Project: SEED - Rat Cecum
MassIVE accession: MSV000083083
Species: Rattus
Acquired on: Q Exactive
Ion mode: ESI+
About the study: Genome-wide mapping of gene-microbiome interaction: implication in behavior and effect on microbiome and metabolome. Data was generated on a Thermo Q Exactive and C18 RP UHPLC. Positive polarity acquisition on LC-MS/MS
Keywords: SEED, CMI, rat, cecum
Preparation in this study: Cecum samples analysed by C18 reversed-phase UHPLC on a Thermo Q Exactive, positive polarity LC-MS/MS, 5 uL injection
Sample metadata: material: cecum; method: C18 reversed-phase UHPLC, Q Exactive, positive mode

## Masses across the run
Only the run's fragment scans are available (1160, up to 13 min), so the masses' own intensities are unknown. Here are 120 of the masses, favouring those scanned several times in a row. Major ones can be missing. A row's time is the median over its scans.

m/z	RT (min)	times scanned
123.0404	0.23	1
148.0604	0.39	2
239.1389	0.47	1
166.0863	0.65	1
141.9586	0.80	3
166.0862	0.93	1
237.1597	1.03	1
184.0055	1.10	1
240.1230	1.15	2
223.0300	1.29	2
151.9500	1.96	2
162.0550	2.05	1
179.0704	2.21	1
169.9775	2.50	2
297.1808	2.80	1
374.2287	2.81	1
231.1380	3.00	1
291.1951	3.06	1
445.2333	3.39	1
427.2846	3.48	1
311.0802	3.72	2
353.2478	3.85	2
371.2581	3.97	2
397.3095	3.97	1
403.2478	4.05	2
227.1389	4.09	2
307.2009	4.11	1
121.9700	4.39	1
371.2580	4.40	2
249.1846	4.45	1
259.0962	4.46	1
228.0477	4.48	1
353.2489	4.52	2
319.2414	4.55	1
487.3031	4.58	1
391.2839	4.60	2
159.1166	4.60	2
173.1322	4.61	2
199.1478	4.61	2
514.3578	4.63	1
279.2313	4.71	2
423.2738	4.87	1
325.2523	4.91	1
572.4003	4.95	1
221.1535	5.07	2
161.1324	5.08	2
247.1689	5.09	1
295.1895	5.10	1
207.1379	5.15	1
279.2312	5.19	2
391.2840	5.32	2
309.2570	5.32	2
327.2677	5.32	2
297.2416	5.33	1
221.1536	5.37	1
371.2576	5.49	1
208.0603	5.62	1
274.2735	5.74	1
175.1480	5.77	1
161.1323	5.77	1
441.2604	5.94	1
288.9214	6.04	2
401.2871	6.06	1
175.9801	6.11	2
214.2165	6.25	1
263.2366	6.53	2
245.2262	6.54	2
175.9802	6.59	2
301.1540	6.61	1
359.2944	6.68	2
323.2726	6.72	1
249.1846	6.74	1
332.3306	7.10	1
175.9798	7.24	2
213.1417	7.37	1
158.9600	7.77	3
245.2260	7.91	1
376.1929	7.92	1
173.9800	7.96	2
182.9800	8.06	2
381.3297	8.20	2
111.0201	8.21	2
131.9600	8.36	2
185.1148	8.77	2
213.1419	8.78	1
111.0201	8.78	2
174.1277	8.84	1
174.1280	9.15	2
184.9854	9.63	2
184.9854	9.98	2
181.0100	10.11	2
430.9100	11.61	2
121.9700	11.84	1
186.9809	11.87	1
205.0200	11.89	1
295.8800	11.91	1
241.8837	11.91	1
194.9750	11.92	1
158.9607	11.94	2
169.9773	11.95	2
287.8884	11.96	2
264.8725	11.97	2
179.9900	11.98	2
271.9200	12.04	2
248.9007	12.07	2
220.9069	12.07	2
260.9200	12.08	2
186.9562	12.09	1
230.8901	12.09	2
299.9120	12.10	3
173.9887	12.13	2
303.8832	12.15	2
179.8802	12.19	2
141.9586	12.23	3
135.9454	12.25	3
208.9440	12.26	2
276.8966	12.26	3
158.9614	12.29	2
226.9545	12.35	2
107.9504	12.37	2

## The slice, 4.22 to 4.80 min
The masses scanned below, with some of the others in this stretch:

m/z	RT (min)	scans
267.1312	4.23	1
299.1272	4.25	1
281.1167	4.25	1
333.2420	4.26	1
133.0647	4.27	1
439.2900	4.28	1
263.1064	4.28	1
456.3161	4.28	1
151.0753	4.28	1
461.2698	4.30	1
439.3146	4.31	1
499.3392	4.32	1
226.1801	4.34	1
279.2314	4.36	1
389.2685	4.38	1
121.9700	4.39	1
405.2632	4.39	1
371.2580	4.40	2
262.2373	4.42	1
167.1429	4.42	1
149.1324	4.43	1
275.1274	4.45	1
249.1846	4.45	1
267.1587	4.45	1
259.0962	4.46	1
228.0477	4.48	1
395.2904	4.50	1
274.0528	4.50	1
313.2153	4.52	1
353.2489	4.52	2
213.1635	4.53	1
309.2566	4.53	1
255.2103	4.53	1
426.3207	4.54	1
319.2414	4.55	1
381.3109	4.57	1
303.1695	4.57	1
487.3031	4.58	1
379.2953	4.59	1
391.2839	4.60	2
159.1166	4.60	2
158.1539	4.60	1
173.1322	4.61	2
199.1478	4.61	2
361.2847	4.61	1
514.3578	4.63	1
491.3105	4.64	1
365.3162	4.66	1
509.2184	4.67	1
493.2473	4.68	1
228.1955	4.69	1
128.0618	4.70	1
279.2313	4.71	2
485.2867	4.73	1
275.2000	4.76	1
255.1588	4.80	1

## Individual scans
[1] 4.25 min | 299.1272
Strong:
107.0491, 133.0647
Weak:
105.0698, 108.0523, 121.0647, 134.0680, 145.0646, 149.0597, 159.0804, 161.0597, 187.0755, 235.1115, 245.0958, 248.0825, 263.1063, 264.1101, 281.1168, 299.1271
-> [M+H]+ of Enterolactone (C18H18O4); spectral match. O=C1OCC(Cc2cccc(O)c2)C1Cc1cccc(O)c1. Compound class: Furanoid lignans.
Peaks:
105.0698 C8H9+ (C10H10O4 lost)
107.0491 C7H7O+ (piece *Cc1cccc(O)c1)
121.0647 C8H9O+ (C10H10O3 lost)
133.0647 C9H9O+ (C9H10O3 lost)
145.0646 C10H9O+ (C8H10O3 lost)
149.0597 C9H9O2+ (C9H10O2 lost)
159.0804 C11H11O+ (C7H8O3 lost)
161.0597 C10H9O2+ (C8H10O2 lost)
187.0755 C12H11O2+ (C6H8O2 lost)
235.1115 C17H15O+ (CH2O2 + H2O lost)
245.0958 C18H13O+ (3 H2O lost)
263.1063 C18H15O2+ (2 H2O lost)
281.1168 C18H17O3+ (H2O lost)
299.1271 C18H19O4+ (precursor)

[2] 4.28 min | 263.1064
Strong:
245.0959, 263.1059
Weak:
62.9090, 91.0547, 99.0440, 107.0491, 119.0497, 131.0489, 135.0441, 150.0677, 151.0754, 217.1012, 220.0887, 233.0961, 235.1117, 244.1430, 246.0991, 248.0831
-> Elutes with scan 1, and the two masses fit one molecule, C18H18O4, as [M+H]+ there and [M+H-2H2O]+ here. That would make the ion C18H15O2+.
Peaks:
91.0547 C7H7+ (C11H8O2 lost)
99.0440 C5H7O2+ (C13H8 lost)
107.0491 C7H7O+ (C11H8O lost)
119.0497 C8H7O+ (C10H8O lost)
131.0489 C9H7O+ (C9H8O lost)
135.0441 C8H7O2+ (C10H8 lost)
217.1012 C17H13+ (CH2O2 lost)
233.0961 C17H13O+ (CH2O lost)
235.1117 C17H15O+ (CO lost)
245.0959 C18H13O+ (H2O lost)
248.0831 C17H12O2+•
263.1059 C18H15O2+ (precursor)

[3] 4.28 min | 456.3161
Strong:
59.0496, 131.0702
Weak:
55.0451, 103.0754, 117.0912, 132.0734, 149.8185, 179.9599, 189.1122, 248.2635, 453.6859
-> Likely formula C21H42O9 ([M+NH4]+, ion C21H46NO9+). (p = 0.99). Likely class: Organooxygen compounds.
Peaks:
59.0496 C3H7O+
103.0754 C5H11O2+
117.0912 C6H13O2+
131.0702 C6H11O3+
Ranked candidates for C21H42O9 [M+NH4]+:
CC(O)COC(C)COC(C)COC(C)COC(C)COC(C)COC(C)C(=O)O (in silico), p=0.15
CC(O)COC(C)COC(C)COC(C)COC(C)COC(C)COCCC(=O)O, p=0.05
not listed, p=0.80

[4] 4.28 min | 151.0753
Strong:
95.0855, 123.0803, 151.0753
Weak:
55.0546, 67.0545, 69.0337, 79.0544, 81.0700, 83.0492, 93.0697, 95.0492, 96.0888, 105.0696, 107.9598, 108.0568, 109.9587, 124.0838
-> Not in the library, but it fragments like 4-Methylcatechol (Cc1ccc(O)c(O)c1) offset by +26.0157 = +C2H2. So [M+H]+ of C9H10O2. Likely change: C2H2 more (two carbons and a double bond). Treat the relationship as a lead only.
Peaks:
55.0546 C4H7+ (C5H4O2 lost)
67.0545 C5H7+ (C4H4O2 lost)
69.0337 C4H5O+ (C5H6O lost)
79.0544 C6H7+ (C3H4O2 lost)
81.0700 C6H9+ (C3H2O2 lost)
83.0492 C5H7O+ (C4H4O lost)
93.0697 C7H9+ (C2H2O2 lost)
95.0492 C6H7O+ (C3H4O lost)
95.0855 C7H11+ (C2O2 lost)
105.0696 C8H9+ (CH2O2 lost)
123.0803 C8H11O+ (CO lost)
151.0753 C9H11O2+ (precursor)

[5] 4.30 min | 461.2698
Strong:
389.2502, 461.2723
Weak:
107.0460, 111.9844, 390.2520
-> Appears at about the same time as scan 3, and together they fit one molecule, C21H42O9, as [M+NH4]+ there and [M+Na]+ here. [M+Na]+ of C21H42O9; a weak lead is CCCCCCOCCOCCOCCOCCOCCOCCOCCC(=O)O or something close to it. (p = 0.51). Likely class: Carboxylic acids and derivatives.
Peaks:
107.0460 C5H8NaO+
389.2502 C18H38NaO7+ (C3H4O2 lost)
461.2723 C21H42NaO9+ (precursor)
Ranked candidates for C21H42O9 [M+Na]+:
CCCCCCOCCOCCOCCOCCOCCOCCOCCC(=O)O, p=0.38
CC(O)COC(C)COC(C)COC(C)COC(C)COC(C)COCCC(=O)O, p=0.17
CC(O)COC(C)COC(C)COC(C)COC(C)COC(C)COC(C)C(=O)O (in silico), p=0.03
not listed, p=0.42

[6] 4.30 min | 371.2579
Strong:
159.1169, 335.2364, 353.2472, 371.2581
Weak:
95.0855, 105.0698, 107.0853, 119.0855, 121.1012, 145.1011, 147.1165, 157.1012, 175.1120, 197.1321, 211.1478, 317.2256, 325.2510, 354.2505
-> Ion formula C24H35O3+; adduct and structure open. (p = 1.00). Likely class: Steroids and steroid derivatives.
Peaks:
95.0855 C7H11+
105.0698 C8H9+
107.0853 C8H11+
119.0855 C9H11+
121.1012 C9H13+
145.1011 C11H13+
147.1165 C11H15+
157.1012 C12H13+
159.1169 C12H15+
175.1120 C12H15O+ (C12H20O2 lost)
197.1321 C15H17+ (C9H18O3 lost)
211.1478 C16H19+ (C8H16O3 lost)
317.2256 C24H29+ (3 H2O lost)
335.2364 C24H31O+ (2 H2O lost)
353.2472 C24H33O2+ (H2O lost)
371.2581 C24H35O3+ (precursor)

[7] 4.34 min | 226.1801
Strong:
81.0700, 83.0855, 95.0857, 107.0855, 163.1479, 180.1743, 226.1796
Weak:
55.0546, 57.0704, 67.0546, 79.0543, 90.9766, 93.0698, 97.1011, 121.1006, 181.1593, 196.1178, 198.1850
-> Ion formula C13H24NO2+; adduct and structure open. (p = 1.00).
Peaks:
55.0546 C4H7+ (C9H17NO2 lost)
57.0704 C4H9+ (C9H15NO2 lost)
67.0546 C5H7+ (C8H17NO2 lost)
79.0543 C6H7+ (C7H17NO2 lost)
81.0700 C6H9+ (C7H15NO2 lost)
83.0855 C6H11+ (C7H13NO2 lost)
93.0698 C7H9+ (C6H15NO2 lost)
95.0857 C7H11+ (C6H13NO2 lost)
97.1011 C7H13+ (C6H11NO2 lost)
107.0855 C8H11+ (C5H13NO2 lost)
121.1006 C9H13+ (C4H11NO2 lost)
163.1479 C12H19+ (CH5NO2 lost)
180.1743 C12H22N+ (CH2O2 lost)
181.1593 C12H21O+ (CH3NO lost)
198.1850 C12H24NO+ (CO lost)
226.1796 C13H24NO2+ (precursor)

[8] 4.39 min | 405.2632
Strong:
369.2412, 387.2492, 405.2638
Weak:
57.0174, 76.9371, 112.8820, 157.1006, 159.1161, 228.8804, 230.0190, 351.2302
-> Likely formula C24H36O5 ([M+H]+, ion C24H37O5+).

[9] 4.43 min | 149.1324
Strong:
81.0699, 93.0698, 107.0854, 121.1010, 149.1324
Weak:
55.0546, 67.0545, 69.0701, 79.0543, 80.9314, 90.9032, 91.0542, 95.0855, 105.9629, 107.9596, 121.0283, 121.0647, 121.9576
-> Ion formula C11H17+; adduct and structure open. (p = 1.00).
Peaks:
55.0546 C4H7+ (C7H10 lost)
67.0545 C5H7+ (C6H10 lost)
69.0701 C5H9+ (C6H8 lost)
79.0543 C6H7+ (C5H10 lost)
81.0699 C6H9+ (C5H8 lost)
91.0542 C7H7+ (C4H10 lost)
93.0698 C7H9+ (C4H8 lost)
95.0855 C7H11+ (C4H6 lost)
107.0854 C8H11+ (C3H6 lost)
121.1010 C9H13+ (C2H4 lost)
149.1324 C11H17+ (precursor)

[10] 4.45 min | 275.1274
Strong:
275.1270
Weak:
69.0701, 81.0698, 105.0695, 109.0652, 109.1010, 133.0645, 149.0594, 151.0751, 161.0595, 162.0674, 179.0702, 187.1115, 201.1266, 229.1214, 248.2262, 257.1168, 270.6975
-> Ion formula C16H19O4+; adduct and structure open. (p = 0.99).
Peaks:
69.0701 C5H9+
81.0698 C6H9+ (C10H10O4 lost)
105.0695 C8H9+ (C8H10O4 lost)
109.0652 C7H9O+ (C9H10O3 lost)
109.1010 C8H13+ (C8H6O4 lost)
133.0645 C9H9O+ (C7H10O3 lost)
149.0594 C9H9O2+ (C7H10O2 lost)
151.0751 C9H11O2+ (C7H8O2 lost)
161.0595 C10H9O2+ (C6H10O2 lost)
162.0674 C10H10O2+•
179.0702 C10H11O3+ (C6H8O lost)
187.1115 C13H15O+ (C3H4O3 lost)
201.1266 C14H17O+ (C2H2O3 lost)
229.1214 C15H17O2+ (CH2O2 lost)
257.1168 C16H17O3+ (H2O lost)
275.1270 C16H19O4+ (precursor)

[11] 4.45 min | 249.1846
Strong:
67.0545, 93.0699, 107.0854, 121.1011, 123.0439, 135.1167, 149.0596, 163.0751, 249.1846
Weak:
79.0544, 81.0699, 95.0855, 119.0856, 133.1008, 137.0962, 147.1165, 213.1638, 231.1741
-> Ion formula C16H25O2+; adduct and structure open. (p = 1.00).
Peaks:
67.0545 C5H7+ (C11H18O2 lost)
79.0544 C6H7+ (C10H18O2 lost)
81.0699 C6H9+ (C10H16O2 lost)
93.0699 C7H9+ (C9H16O2 lost)
95.0855 C7H11+ (C9H14O2 lost)
107.0854 C8H11+ (C8H14O2 lost)
119.0856 C9H11+ (C7H14O2 lost)
121.1011 C9H13+ (C7H12O2 lost)
123.0439 C7H7O2+ (C9H18 lost)
133.1008 C10H13+ (C6H12O2 lost)
135.1167 C10H15+ (C6H10O2 lost)
137.0962 C9H13O+ (C7H12O lost)
147.1165 C11H15+ (C5H10O2 lost)
149.0596 C9H9O2+ (C7H16 lost)
163.0751 C10H11O2+ (C6H14 lost)
213.1638 C16H21+ (2 H2O lost)
231.1741 C16H23O+ (H2O lost)
249.1846 C16H25O2+ (precursor)

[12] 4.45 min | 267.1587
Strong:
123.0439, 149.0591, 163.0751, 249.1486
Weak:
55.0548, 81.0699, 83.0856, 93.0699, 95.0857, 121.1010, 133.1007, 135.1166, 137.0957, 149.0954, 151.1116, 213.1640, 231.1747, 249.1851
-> Ion formula C15H23O4+; adduct and structure open. (p = 1.00).
Peaks:
55.0548 C4H7+
81.0699 C6H9+ (C9H14O4 lost)
83.0856 C6H11+ (C9H12O4 lost)
93.0699 C7H9+ (C8H14O4 lost)
95.0857 C7H11+ (C8H12O4 lost)
121.1010 C9H13+ (C6H10O4 lost)
123.0439 C7H7O2+ (C8H16O2 lost)
133.1007 C10H13+ (C5H10O4 lost)
135.1166 C10H15+ (C5H8O4 lost)
137.0957 C9H13O+ (C6H10O3 lost)
149.0591 C9H9O2+ (C6H14O2 lost)
149.0954 C10H13O+ (C5H10O3 lost)
151.1116 C10H15O+ (C5H8O3 lost)
163.0751 C10H11O2+ (C5H12O2 lost)
249.1486 C15H21O3+ (H2O lost)

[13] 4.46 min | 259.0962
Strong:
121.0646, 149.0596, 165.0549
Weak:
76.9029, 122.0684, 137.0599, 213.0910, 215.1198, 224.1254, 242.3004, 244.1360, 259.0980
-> Ion formula C15H15O4+; adduct and structure open. (p = 1.00). Likely class: Stilbenes.
Peaks:
121.0646 C8H9O+ (C7H6O3 lost)
137.0599 C8H9O2+ (C7H6O2 lost)
149.0596 C9H9O2+ (C6H6O2 lost)
165.0549 C9H9O3+ (C6H6O lost)
213.0910 C14H13O2+ (CH2O2 lost)
259.0980 C15H15O4+ (precursor)

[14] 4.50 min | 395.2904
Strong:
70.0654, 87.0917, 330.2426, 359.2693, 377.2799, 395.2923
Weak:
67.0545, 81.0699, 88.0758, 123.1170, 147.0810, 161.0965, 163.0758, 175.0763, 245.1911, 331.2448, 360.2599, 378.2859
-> Likely formula C22H38N2O4 ([M+H]+, ion C22H39N2O4+). (p = 0.84).
Peaks:
67.0545 C5H7+
70.0654 C4H8N+
81.0699 C6H9+
87.0917 C4H11N2+
88.0758 C4H10NO+
123.1170 C9H15+
147.0810 C10H11O+
163.0758 C10H11O2+
330.2426 C21H32NO2+
359.2693 C22H35N2O2+ (2 H2O lost)
377.2799 C22H37N2O3+ (H2O lost)
395.2923 C22H39N2O4+ (precursor)

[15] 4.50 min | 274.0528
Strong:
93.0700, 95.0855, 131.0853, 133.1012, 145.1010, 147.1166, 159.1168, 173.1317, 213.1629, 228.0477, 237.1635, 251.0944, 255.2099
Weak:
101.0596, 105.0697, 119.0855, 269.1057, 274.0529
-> Mass differences fit CH2O2 to 228.0477. Small ions: 131.0853 C10H11+, 105.0697 C8H9+, 93.0700 C7H9+. No formula scored well. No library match.

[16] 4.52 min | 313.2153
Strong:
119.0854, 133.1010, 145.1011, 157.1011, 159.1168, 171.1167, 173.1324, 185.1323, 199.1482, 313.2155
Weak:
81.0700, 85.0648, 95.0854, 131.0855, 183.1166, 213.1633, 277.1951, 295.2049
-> Best ion formula, uncertain: C21H29O2+. (p = 0.81).
Peaks:
81.0700 C6H9+
85.0648 C5H9O+
95.0854 C7H11+
119.0854 C9H11+ (C12H18O2 lost)
131.0855 C10H11+ (C11H18O2 lost)
133.1010 C10H13+ (C11H16O2 lost)
145.1011 C11H13+ (C10H16O2 lost)
157.1011 C12H13+ (C9H16O2 lost)
159.1168 C12H15+ (C9H14O2 lost)
171.1167 C13H15+ (C8H14O2 lost)
173.1324 C13H17+ (C8H12O2 lost)
183.1166 C14H15+ (C7H14O2 lost)
185.1323 C14H17+ (C7H12O2 lost)
199.1482 C15H19+ (C6H10O2 lost)
213.1633 C16H21+ (C5H8O2 lost)
277.1951 C21H25+ (2 H2O lost)
295.2049 C21H27O+ (H2O lost)
313.2155 C21H29O2+ (precursor)

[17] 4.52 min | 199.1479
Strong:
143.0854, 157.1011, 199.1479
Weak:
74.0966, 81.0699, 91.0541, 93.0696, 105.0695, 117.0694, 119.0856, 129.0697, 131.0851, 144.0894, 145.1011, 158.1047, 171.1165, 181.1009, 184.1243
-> Ion formula C15H19+; adduct and structure open. (p = 1.00).
Peaks:
81.0699 C6H9+ (C9H10 lost)
91.0541 C7H7+ (C8H12 lost)
93.0696 C7H9+ (C8H10 lost)
105.0695 C8H9+ (C7H10 lost)
117.0694 C9H9+ (C6H10 lost)
119.0856 C9H11+ (C6H8 lost)
129.0697 C10H9+ (C5H10 lost)
131.0851 C10H11+ (C5H8 lost)
143.0854 C11H11+ (C4H8 lost)
145.1011 C11H13+ (C4H6 lost)
157.1011 C12H13+ (C3H6 lost)
171.1165 C13H15+ (C2H4 lost)
184.1243 C14H16+•
199.1479 C15H19+ (precursor)

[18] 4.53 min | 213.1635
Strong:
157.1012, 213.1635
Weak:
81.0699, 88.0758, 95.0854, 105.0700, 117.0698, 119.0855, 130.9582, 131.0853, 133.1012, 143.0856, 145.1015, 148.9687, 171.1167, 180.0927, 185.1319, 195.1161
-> Ion formula C16H21+; adduct and structure open. Possibly formed in the source. (p = 1.00).
Peaks:
81.0699 C6H9+ (C10H12 lost)
95.0854 C7H11+ (C9H10 lost)
105.0700 C8H9+ (C8H12 lost)
117.0698 C9H9+ (C7H12 lost)
119.0855 C9H11+ (C7H10 lost)
131.0853 C10H11+ (C6H10 lost)
133.1012 C10H13+ (C6H8 lost)
143.0856 C11H11+ (C5H10 lost)
145.1015 C11H13+ (C5H8 lost)
157.1012 C12H13+ (C4H8 lost)
171.1167 C13H15+ (C3H6 lost)
185.1319 C14H17+ (C2H4 lost)
213.1635 C16H21+ (precursor)

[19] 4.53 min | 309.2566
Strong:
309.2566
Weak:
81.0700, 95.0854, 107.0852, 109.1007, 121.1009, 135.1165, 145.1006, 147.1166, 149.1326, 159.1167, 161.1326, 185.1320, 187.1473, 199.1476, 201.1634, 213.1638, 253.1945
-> Ion formula C23H33+; adduct and structure open. This ion alone may not settle the call. (p = 0.92).
Peaks:
81.0700 C6H9+
95.0854 C7H11+
107.0852 C8H11+
109.1007 C8H13+
121.1009 C9H13+ (C14H20 lost)
135.1165 C10H15+ (C13H18 lost)
145.1006 C11H13+ (C12H20 lost)
147.1166 C11H15+ (C12H18 lost)
149.1326 C11H17+ (C12H16 lost)
159.1167 C12H15+ (C11H18 lost)
161.1326 C12H17+ (C11H16 lost)
185.1320 C14H17+ (C9H16 lost)
187.1473 C14H19+ (C9H14 lost)
199.1476 C15H19+ (C8H14 lost)
201.1634 C15H21+ (C8H12 lost)
213.1638 C16H21+ (C7H12 lost)
253.1945 C19H25+ (C4H8 lost)
309.2566 C23H33+ (precursor)

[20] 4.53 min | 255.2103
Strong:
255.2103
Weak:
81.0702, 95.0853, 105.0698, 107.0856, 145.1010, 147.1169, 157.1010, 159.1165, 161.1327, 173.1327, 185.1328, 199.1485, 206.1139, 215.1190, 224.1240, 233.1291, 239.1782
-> Ion formula C19H27+; adduct and structure open. (p = 1.00).
Peaks:
81.0702 C6H9+ (C13H18 lost)
95.0853 C7H11+ (C12H16 lost)
105.0698 C8H9+ (C11H18 lost)
107.0856 C8H11+ (C11H16 lost)
145.1010 C11H13+ (C8H14 lost)
147.1169 C11H15+ (C8H12 lost)
157.1010 C12H13+ (C7H14 lost)
159.1165 C12H15+ (C7H12 lost)
161.1327 C12H17+ (C7H10 lost)
173.1327 C13H17+ (C6H10 lost)
185.1328 C14H17+ (C5H10 lost)
199.1485 C15H19+ (C4H8 lost)
255.2103 C19H27+ (precursor)
Ranked candidates for C19H30O2 [M+H-2H2O]+:
Androsterone, CC12CCC3C(CCC4CC(O)CCC43C)C1CCC2=O, p=0.12
CC12C=CCC1C1C(O)CC3CC(O)CCC3(C)C1CC2, p=0.06
not listed, p=0.82

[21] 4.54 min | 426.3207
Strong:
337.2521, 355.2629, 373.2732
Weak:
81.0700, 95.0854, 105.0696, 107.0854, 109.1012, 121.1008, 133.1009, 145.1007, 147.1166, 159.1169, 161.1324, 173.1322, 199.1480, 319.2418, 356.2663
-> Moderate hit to cholic acid, CC(CCC(=O)O)C1CCC2C3C(O)CC4CC(O)CCC4(C)C3CC(O)C12C; C24H40O5 as [M+NH4]+. The formula is firmer than the structure. Compound class: Lipids and lipid-like molecules > Steroids and steroid derivatives.
Peaks:
81.0700 C6H9+
95.0854 C7H11+
105.0696 C8H9+
107.0854 C8H11+
109.1012 C8H13+
121.1008 C9H13+
133.1009 C10H13+
145.1007 C11H13+
147.1166 C11H15+
159.1169 C12H15+
161.1324 C12H17+
173.1322 C13H17+
199.1480 C15H19+
337.2521 C24H33O+
355.2629 C24H35O2+
373.2732 C24H37O3+ (2 H2O + NH3 lost)

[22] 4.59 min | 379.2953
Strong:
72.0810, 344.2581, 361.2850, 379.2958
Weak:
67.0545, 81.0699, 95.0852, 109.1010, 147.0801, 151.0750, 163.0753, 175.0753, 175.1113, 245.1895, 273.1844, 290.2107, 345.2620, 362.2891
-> Likely formula C22H38N2O3 ([M+H]+, ion C22H39N2O3+). (p = 0.89).
Peaks:
67.0545 C5H7+
72.0810 C4H10N+
81.0699 C6H9+
95.0852 C7H11+
109.1010 C8H13+
147.0801 C10H11O+
151.0750 C9H11O2+
163.0753 C10H11O2+
175.0753 C11H11O2+
175.1113 C12H15O+
245.1895 C17H25O+ (C5H14N2O2 lost)
290.2107 C18H28NO2+ (C4H11NO lost)
344.2581 C22H34NO2+ (H2O + NH3 lost)
361.2850 C22H37N2O2+ (H2O lost)
379.2958 C22H39N2O3+ (precursor)

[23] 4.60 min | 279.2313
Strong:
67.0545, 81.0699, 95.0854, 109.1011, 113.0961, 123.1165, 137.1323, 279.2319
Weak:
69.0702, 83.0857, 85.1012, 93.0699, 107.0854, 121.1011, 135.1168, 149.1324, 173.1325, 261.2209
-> Ion formula C18H31O2+; adduct and structure open. (p = 1.00). Likely class: Fatty Acyls.
Peaks:
67.0545 C5H7+
69.0702 C5H9+
81.0699 C6H9+ (C12H22O2 lost)
83.0857 C6H11+ (C12H20O2 lost)
85.1012 C6H13+ (C12H18O2 lost)
93.0699 C7H9+ (C11H22O2 lost)
95.0854 C7H11+ (C11H20O2 lost)
107.0854 C8H11+ (C10H20O2 lost)
109.1011 C8H13+ (C10H18O2 lost)
113.0961 C7H13O+ (C11H18O lost)
121.1011 C9H13+ (C9H18O2 lost)
123.1165 C9H15+ (C9H16O2 lost)
135.1168 C10H15+ (C8H16O2 lost)
137.1323 C10H17+ (C8H14O2 lost)
149.1324 C11H17+ (C7H14O2 lost)
261.2209 C18H29O+ (H2O lost)
279.2319 C18H31O2+ (precursor)

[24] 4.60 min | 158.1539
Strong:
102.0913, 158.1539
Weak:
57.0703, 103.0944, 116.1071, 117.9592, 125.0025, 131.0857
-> Likely formula C9H19NO ([M+H]+, ion C9H20NO+). (p = 0.98).
Peaks:
57.0703 C4H9+ (C5H11NO lost)
102.0913 C5H12NO+ (C4H8 lost)
158.1539 C9H20NO+ (precursor)

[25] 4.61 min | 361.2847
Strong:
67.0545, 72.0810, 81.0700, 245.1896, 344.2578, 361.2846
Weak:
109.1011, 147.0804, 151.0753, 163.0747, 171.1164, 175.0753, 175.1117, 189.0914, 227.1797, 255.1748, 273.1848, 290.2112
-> Elutes with scan 22, and together they fit one molecule, C22H38N2O3, as [M+H]+ there and [M+H-H2O]+ here. That would make the ion C22H37N2O2+.
Peaks:
67.0545 C5H7+
72.0810 C4H10N+
81.0700 C6H9+
109.1011 C8H13+
147.0804 C10H11O+
151.0753 C9H11O2+
163.0747 C10H11O2+ (C12H26N2 lost)
171.1164 C13H15+ (C9H22N2O2 lost)
175.0753 C11H11O2+ (C11H26N2 lost)
175.1117 C12H15O+ (C10H22N2O lost)
189.0914 C12H13O2+ (C10H24N2 lost)
227.1797 C17H23+ (C5H14N2O2 lost)
245.1896 C17H25O+ (C5H12N2O lost)
273.1848 C18H25O2+ (C4H12N2 lost)
290.2112 C18H28NO2+ (C4H9N lost)
344.2578 C22H34NO2+ (NH3 lost)
361.2846 C22H37N2O2+ (precursor)

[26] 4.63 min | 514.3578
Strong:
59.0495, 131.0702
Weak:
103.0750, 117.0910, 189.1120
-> Likely formula C24H48O10 ([M+NH4]+, ion C24H52NO10+). (p = 0.98).
Peaks:
59.0495 C3H7O+
103.0750 C5H11O2+
117.0910 C6H13O2+
131.0702 C6H11O3+
189.1120 C9H17O4+
Ranked candidates for C24H48O10 [M+NH4]+:
CC(O)COC(C)COC(C)COC(C)COC(C)COC(C)COC(C)COC(C)C(=O)O (in silico), p=0.16
CC(O)COC(C)COC(C)COC(C)C(=O)OC(C)COC(C)COC(C)COC(C)CO, p=0.08
CC(O)COC(C)COC(C)COC(C)COC(C)COC(C)COC(C)COCCC(=O)O, p=0.04
not listed, p=0.72

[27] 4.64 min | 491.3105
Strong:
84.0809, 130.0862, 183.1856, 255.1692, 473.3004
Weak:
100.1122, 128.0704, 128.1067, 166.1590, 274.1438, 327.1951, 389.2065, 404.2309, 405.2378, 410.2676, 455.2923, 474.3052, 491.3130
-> Best ion formula, uncertain: C27H43N2O6+. (p = 0.77).
Peaks:
84.0809 C5H10N+
100.1122 C6H14N+
128.0704 C6H10NO2+
128.1067 C7H14NO+
130.0862 C6H12NO2+
166.1590 C11H20N+
183.1856 C11H23N2+
255.1692 C13H23N2O3+
274.1438 C16H20NO3+
327.1951 C21H27O3+ (C6H16N2O3 lost)
389.2065 C21H29N2O5+ (C6H14O lost)
405.2378 C22H33N2O5+ (C5H10O lost)
410.2676 C26H36NO3+
473.3004 C27H41N2O5+ (H2O lost)
491.3130 C27H43N2O6+ (precursor)

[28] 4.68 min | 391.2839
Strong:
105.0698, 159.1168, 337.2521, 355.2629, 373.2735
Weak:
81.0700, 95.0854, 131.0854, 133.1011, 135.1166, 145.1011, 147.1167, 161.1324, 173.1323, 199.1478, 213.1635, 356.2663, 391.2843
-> Comes out with scan 21, and the two masses fit one molecule, C24H40O5, as [M+NH4]+ there and [M+H-H2O]+ here. The ion is then C24H39O4+.
Peaks:
81.0700 C6H9+
95.0854 C7H11+
105.0698 C8H9+
131.0854 C10H11+
133.1011 C10H13+
135.1166 C10H15+
145.1011 C11H13+
147.1167 C11H15+
159.1168 C12H15+
161.1324 C12H17+
173.1323 C13H17+
199.1478 C15H19+ (C9H20O4 lost)
213.1635 C16H21+ (C8H18O4 lost)
337.2521 C24H33O+ (3 H2O lost)
355.2629 C24H35O2+ (2 H2O lost)
373.2735 C24H37O3+ (H2O lost)
391.2843 C24H39O4+ (precursor)
Ranked candidates for C24H38O4 [M+H]+:
CC(CCC(=O)O)C1CCC2C3CC(=O)C4CC(O)CCC4(C)C3CCC12C, p=0.09
3beta,7beta-Dihydroxychol-5-en-24-oic Acid, CC(CCC(=O)O)C1CCC2C3C(O)C=C4CC(O)CCC4(C)C3CCC12C, p=0.05
not listed, p=0.86

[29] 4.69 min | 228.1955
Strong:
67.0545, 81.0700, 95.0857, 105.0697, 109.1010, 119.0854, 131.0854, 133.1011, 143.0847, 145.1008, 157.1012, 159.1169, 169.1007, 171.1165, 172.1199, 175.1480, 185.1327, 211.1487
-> Ion formula C13H26NO2+; adduct and structure open. (p = 0.97).
Peaks:
67.0545 C5H7+ (C8H19NO2 lost)
81.0700 C6H9+ (C7H17NO2 lost)
95.0857 C7H11+ (C6H15NO2 lost)
105.0697 C8H9+
109.1010 C8H13+ (C5H13NO2 lost)
119.0854 C9H11+
133.1011 C10H13+
175.1480 C13H19+ (2 H2O + NH3 lost)

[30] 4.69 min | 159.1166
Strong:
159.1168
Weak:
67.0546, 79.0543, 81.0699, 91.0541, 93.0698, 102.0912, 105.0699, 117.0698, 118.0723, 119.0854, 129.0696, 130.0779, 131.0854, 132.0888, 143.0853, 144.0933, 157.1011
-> Ion formula C12H15+; adduct and structure open. (p = 1.00).
Peaks:
67.0546 C5H7+ (C7H8 lost)
79.0543 C6H7+ (C6H8 lost)
81.0699 C6H9+ (C6H6 lost)
91.0541 C7H7+ (C5H8 lost)
93.0698 C7H9+ (C5H6 lost)
105.0699 C8H9+ (C4H6 lost)
117.0698 C9H9+ (C3H6 lost)
119.0854 C9H11+ (C3H4 lost)
129.0696 C10H9+ (C2H6 lost)
131.0854 C10H11+ (C2H4 lost)
143.0853 C11H11+ (CH4 lost)
144.0933 C11H12+•
159.1168 C12H15+ (precursor)

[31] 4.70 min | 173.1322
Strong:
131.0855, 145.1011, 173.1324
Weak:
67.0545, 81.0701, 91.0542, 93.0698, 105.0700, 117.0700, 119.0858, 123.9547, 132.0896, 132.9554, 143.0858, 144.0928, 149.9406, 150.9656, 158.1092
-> Ion formula C13H17+; adduct and structure open. (p = 1.00).
Peaks:
67.0545 C5H7+ (C8H10 lost)
81.0701 C6H9+ (C7H8 lost)
91.0542 C7H7+ (C6H10 lost)
93.0698 C7H9+ (C6H8 lost)
105.0700 C8H9+ (C5H8 lost)
117.0700 C9H9+ (C4H8 lost)
119.0858 C9H11+ (C4H6 lost)
131.0855 C10H11+ (C3H6 lost)
143.0858 C11H11+ (C2H6 lost)
145.1011 C11H13+ (C2H4 lost)
158.1092 C12H14+•
173.1324 C13H17+ (precursor)
Ranked candidates:
1,1,6-Trimethyl-1,2-dihydronaphthalene, Cc1ccc2c(c1)C=CCC2(C)C as [M+H]+, p=0.19
4,6,7-trimethyl-1,2,3,4-tetrahydronaphthalen-1-ol, Cc1cc2c(cc1C)C(O)CCC2C as [M+H-H2O]+, p=0.09
2,2,4,7-tetramethyl-1,3-dihydroinden-1-ol, Cc1ccc(C)c2c1CC(C)(C)C2O as [M+H-H2O]+, p=0.05
not listed, p=0.67

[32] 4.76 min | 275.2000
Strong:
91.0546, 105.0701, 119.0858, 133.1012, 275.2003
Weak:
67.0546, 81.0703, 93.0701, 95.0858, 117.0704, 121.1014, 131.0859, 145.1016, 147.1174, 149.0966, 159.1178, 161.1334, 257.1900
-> Ion formula C18H27O2+; adduct and structure open. (p = 1.00). Likely class: Fatty Acyls.
Peaks:
67.0546 C5H7+
81.0703 C6H9+ (C12H18O2 lost)
91.0546 C7H7+ (C11H20O2 lost)
93.0701 C7H9+ (C11H18O2 lost)
95.0858 C7H11+ (C11H16O2 lost)
105.0701 C8H9+ (C10H18O2 lost)
117.0704 C9H9+ (C9H18O2 lost)
119.0858 C9H11+ (C9H16O2 lost)
121.1014 C9H13+ (C9H14O2 lost)
131.0859 C10H11+ (C8H16O2 lost)
133.1012 C10H13+ (C8H14O2 lost)
145.1016 C11H13+ (C7H14O2 lost)
147.1174 C11H15+ (C7H12O2 lost)
149.0966 C10H13O+ (C8H14O lost)
257.1900 C18H25O+ (H2O lost)
275.2003 C18H27O2+ (precursor)

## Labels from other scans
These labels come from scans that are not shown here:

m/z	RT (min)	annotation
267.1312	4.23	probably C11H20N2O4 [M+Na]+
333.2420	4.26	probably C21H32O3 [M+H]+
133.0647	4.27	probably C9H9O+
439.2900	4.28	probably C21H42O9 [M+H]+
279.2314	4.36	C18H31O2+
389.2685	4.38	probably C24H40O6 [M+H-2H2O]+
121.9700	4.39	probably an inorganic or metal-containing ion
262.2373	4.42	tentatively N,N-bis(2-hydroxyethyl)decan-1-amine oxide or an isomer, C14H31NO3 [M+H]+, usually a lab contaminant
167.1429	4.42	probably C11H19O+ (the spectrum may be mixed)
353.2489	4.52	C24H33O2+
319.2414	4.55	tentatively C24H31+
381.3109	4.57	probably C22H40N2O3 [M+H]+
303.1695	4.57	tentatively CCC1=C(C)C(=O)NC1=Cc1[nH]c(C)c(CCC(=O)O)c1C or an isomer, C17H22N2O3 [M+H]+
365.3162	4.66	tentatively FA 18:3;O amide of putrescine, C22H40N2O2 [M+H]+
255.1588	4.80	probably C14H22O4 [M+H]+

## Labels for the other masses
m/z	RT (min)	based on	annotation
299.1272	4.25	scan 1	putatively Enterolactone, C18H18O4 [M+H]+
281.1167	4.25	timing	probably [M+H-H2O]+ of the molecule that gives 299.1272 (putatively Enterolactone)
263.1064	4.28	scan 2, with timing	probably [M+H-2H2O]+ of the molecule that gives 299.1272 (putatively Enterolactone)
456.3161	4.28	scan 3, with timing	probably [M+NH4]+ of the molecule that gives 461.2698 (tentatively CCCCCCOCCOCCOCCOCCOCCOCCOCCC(=O)O or an isomer), usually a lab contaminant
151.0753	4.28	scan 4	probably C9H10O2 [M+H]+
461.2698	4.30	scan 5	tentatively CCCCCCOCCOCCOCCOCCOCCOCCOCCC(=O)O or an isomer, C21H42O9 [M+Na]+, usually a lab contaminant
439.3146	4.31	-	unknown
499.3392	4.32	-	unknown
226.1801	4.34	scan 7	C13H24NO2+
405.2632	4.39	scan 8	probably C24H36O5 [M+H]+
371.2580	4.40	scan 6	C24H35O3+
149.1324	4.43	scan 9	C11H17+
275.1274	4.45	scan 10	C16H19O4+
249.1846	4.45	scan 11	C16H25O2+
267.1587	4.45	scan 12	C15H23O4+
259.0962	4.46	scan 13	C15H15O4+
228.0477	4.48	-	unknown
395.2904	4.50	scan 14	probably C22H38N2O4 [M+H]+
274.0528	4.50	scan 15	unknown
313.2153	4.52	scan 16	tentatively C21H29O2+
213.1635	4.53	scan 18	C16H21+
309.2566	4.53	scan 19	probably C23H33+
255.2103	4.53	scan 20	C19H27+
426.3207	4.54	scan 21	tentatively cholic acid or an isomer, C24H40O5 [M+NH4]+
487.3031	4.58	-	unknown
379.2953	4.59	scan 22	probably C22H38N2O3 [M+H]+
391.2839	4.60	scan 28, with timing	probably [M+H-H2O]+ of the molecule that gives 426.3207 (tentatively cholic acid or an isomer)
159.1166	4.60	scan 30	C12H15+
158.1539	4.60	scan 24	probably C9H19NO [M+H]+
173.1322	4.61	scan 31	C13H17+
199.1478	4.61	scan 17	C15H19+
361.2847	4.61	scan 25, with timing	probably [M+H-H2O]+ of the molecule that gives 379.2953 (C22H38N2O3)
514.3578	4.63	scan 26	probably C24H48O10 [M+NH4]+
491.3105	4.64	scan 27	tentatively C27H43N2O6+
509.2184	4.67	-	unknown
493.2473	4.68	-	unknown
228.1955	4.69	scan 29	C13H26NO2+
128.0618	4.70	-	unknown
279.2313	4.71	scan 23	C18H31O2+
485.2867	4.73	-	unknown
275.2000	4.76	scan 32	C18H27O2+

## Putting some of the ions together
- At 4.25 min, 3 masses probably come from one molecule, putatively Enterolactone (C18H18O4): 299.1272 [M+H]+, 281.1167 [M+H-H2O]+ and 263.1064 [M+H-2H2O]+.
- At 4.30 min, 2 masses probably come from one molecule, tentatively CCCCCCOCCOCCOCCOCCOCCOCCOCCC(=O)O or an isomer (C21H42O9), usually a lab contaminant: 461.2698 [M+Na]+ and 456.3161 [M+NH4]+.
- At 4.54 min, 2 masses probably come from one molecule, tentatively cholic acid or an isomer (C24H40O5): 426.3207 [M+NH4]+ and 391.2839 [M+H-H2O]+.
- At 4.59 min, 2 masses probably come from one molecule, C22H38N2O3: 379.2953 [M+H]+ and 361.2847 [M+H-H2O]+.